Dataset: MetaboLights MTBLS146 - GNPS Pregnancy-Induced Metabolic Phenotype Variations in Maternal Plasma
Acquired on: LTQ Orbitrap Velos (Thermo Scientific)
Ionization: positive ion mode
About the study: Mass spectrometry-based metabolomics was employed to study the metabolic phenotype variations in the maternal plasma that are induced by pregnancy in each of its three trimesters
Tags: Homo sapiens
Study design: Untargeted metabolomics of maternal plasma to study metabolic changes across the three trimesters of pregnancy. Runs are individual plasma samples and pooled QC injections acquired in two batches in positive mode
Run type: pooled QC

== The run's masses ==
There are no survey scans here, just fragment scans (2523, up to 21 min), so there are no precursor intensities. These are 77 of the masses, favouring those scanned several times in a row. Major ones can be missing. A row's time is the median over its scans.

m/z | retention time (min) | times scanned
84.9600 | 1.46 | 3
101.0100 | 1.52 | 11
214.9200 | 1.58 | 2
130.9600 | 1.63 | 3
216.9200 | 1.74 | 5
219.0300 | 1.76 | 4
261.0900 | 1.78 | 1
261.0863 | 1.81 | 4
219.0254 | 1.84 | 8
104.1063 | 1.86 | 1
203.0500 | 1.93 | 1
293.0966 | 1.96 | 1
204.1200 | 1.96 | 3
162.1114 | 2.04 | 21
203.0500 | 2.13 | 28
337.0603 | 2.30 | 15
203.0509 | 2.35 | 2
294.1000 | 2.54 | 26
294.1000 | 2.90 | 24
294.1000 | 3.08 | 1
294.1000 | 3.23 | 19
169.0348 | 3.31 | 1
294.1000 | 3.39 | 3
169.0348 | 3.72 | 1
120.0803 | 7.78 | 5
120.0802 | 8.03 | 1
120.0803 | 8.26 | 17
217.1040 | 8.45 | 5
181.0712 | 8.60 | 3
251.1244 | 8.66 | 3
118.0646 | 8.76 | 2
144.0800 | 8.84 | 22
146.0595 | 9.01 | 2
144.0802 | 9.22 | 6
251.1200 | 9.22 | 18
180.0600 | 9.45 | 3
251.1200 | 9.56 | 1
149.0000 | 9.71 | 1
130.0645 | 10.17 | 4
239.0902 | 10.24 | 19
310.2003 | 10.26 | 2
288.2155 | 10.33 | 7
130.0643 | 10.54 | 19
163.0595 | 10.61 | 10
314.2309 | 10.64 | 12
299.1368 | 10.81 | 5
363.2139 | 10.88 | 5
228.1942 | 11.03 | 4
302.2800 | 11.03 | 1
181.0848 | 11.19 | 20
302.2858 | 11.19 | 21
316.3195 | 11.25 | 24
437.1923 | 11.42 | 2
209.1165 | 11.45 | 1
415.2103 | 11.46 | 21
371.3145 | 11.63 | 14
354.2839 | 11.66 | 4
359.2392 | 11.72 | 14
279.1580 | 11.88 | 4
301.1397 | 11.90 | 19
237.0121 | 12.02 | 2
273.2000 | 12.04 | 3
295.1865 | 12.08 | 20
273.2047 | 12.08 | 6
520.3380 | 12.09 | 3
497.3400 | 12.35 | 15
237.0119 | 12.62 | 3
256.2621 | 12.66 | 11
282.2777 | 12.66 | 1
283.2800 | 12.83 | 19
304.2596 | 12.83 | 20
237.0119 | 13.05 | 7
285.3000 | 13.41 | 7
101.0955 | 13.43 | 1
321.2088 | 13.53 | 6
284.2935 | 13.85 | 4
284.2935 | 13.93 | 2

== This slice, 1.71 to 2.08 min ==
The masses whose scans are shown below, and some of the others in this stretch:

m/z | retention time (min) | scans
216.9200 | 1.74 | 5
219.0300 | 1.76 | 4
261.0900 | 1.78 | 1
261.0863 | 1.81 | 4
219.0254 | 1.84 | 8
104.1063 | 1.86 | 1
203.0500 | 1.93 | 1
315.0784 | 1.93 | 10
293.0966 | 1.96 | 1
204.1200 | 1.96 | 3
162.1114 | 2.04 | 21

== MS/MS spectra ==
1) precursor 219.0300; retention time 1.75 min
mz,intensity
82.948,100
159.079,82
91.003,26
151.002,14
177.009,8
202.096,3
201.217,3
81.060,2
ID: Reads as inorganic or metal-containing ion. This scan alone may not settle the call.

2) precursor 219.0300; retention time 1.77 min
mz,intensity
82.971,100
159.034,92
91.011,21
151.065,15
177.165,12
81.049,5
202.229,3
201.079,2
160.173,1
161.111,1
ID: Reads as inorganic or metal-containing ion. This scan alone may not settle the call.

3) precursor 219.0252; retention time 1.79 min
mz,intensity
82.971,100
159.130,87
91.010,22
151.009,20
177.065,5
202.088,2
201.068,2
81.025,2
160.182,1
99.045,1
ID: Reads as inorganic or metal-containing ion. This scan alone may not settle the call.

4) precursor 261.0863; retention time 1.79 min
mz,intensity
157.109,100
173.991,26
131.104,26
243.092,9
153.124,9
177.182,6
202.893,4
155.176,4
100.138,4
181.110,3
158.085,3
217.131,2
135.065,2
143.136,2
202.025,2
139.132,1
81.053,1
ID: Likely 4-(2-Hydroxyethyl)-1-piperazineethanesulfonic acid, O=S(=O)(O)CCN1CCN(CCO)CC1 (C8H18N2O4S, [M+Na]+). Class: Diazinanes. This scan alone may not settle the call.
Candidates for C8H18N2O4S [M+Na]+, with the chance of each:
- 4-(2-Hydroxyethyl)-1-piperazineethanesulfonic acid, O=S(=O)(O)CCN1CCN(CCO)CC1 (87%)
- other (13%)

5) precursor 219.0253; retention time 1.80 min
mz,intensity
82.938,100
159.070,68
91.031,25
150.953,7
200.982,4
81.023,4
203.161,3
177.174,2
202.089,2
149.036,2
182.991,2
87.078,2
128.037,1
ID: Reads as inorganic or metal-containing ion. This scan alone may not settle the call.

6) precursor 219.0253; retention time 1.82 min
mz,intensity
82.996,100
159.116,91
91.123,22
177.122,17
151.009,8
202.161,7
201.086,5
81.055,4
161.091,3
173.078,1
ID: Reads as inorganic or metal-containing ion. This scan alone may not settle the call.

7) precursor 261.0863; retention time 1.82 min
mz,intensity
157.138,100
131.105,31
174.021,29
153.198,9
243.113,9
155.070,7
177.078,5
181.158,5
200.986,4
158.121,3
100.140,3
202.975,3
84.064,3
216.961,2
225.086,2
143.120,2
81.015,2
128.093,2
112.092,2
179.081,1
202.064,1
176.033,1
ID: The ion is C8H18N2NaO4S+. This scan alone may not settle the call. Some main peaks are unassigned, so the spectrum may be mixed.

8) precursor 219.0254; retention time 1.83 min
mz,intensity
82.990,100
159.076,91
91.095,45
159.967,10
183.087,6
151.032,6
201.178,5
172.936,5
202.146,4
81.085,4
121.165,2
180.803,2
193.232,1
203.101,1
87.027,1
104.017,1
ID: Reads as inorganic or metal-containing ion. This scan alone may not settle the call.

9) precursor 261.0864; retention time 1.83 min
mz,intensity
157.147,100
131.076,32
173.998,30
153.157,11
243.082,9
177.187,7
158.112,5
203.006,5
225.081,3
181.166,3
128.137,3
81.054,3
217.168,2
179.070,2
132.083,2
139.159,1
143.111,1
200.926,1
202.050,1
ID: The ion is C8H18N2NaO4S+. This scan alone may not settle the call. Some main peaks are unassigned, so the spectrum may be mixed.

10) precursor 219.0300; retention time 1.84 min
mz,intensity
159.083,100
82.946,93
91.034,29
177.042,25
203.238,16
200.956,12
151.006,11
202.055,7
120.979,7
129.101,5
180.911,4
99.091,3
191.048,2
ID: Reads as inorganic or metal-containing ion. This scan alone may not settle the call.

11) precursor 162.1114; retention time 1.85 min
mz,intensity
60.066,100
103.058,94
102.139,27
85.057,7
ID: Best ion formula, uncertain: C7H16NO3+. This scan alone may not settle the call. Some main peaks are unassigned, so the spectrum may be mixed.

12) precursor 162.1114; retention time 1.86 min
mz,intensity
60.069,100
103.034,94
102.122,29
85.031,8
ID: Best ion formula, uncertain: C7H16NO3+. This scan alone may not settle the call. Some main peaks are unassigned, so the spectrum may be mixed.

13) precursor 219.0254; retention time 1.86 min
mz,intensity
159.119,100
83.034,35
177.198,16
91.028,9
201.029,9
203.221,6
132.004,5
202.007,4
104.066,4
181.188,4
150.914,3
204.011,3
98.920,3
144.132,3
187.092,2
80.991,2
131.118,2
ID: Reads as inorganic or metal-containing ion. This scan alone may not settle the call.

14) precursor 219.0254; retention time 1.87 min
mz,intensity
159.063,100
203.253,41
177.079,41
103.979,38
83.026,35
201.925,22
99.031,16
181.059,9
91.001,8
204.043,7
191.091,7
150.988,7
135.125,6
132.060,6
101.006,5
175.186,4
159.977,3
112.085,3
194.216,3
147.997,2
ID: Reads as inorganic or metal-containing ion. This scan alone may not settle the call.

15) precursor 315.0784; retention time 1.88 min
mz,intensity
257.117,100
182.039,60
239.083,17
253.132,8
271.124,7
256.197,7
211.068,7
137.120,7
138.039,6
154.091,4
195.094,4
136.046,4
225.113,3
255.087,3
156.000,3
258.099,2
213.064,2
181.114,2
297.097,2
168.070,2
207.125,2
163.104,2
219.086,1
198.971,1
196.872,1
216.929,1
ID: Best ion formula, uncertain: C10H16N2NaO8+. This scan alone may not settle the call. Some main peaks are unassigned, so the spectrum may be mixed.

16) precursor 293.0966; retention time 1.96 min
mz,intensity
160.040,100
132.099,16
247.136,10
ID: Likely EDTA, O=C(O)CN(CCN(CC(=O)O)CC(=O)O)CC(=O)O (C10H16N2O8, [M+H]+). This scan alone may not settle the call.
Fragment ions:
- 160.040 C9H6NO2+
Candidates for C10H16N2O8 [M+H]+, with the chance of each:
- EDTA, O=C(O)CN(CCN(CC(=O)O)CC(=O)O)CC(=O)O (87%)
- other (13%)

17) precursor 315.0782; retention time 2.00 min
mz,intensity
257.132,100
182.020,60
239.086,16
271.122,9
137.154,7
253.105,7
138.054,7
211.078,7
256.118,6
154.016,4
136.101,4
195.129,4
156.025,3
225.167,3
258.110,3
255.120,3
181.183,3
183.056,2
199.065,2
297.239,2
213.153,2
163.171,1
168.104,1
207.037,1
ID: The ion is C10H16N2NaO8+. This scan alone may not settle the call. Some main peaks are unassigned, so the spectrum may be mixed.

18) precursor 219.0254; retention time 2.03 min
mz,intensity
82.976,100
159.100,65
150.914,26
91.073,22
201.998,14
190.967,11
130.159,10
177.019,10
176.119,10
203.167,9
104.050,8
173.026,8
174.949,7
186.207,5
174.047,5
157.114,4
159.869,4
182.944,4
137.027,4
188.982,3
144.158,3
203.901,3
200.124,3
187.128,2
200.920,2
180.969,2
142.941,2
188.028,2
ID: Reads as inorganic or metal-containing ion. This scan alone may not settle the call.

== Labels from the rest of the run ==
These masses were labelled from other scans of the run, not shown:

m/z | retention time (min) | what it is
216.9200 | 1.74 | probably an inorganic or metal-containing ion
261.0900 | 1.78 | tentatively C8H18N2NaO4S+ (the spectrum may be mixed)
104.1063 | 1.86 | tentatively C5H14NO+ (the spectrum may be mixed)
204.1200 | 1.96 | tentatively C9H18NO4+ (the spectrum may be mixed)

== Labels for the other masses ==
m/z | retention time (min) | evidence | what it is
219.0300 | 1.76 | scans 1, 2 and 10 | probably an inorganic or metal-containing ion
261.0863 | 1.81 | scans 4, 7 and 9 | likely 4-(2-Hydroxyethyl)-1-piperazineethanesulfonic acid, C8H18N2O4S [M+Na]+, usually a lab contaminant
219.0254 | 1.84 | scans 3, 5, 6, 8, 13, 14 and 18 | probably an inorganic or metal-containing ion
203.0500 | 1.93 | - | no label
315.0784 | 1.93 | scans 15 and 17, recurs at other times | tentatively C10H16N2NaO8+ (the spectrum may be mixed) (perhaps background, or a peak's tail)
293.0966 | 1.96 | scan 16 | likely EDTA, C10H16N2O8 [M+H]+, usually a lab contaminant
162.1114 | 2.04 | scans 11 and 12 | tentatively C7H16NO3+ (the spectrum may be mixed)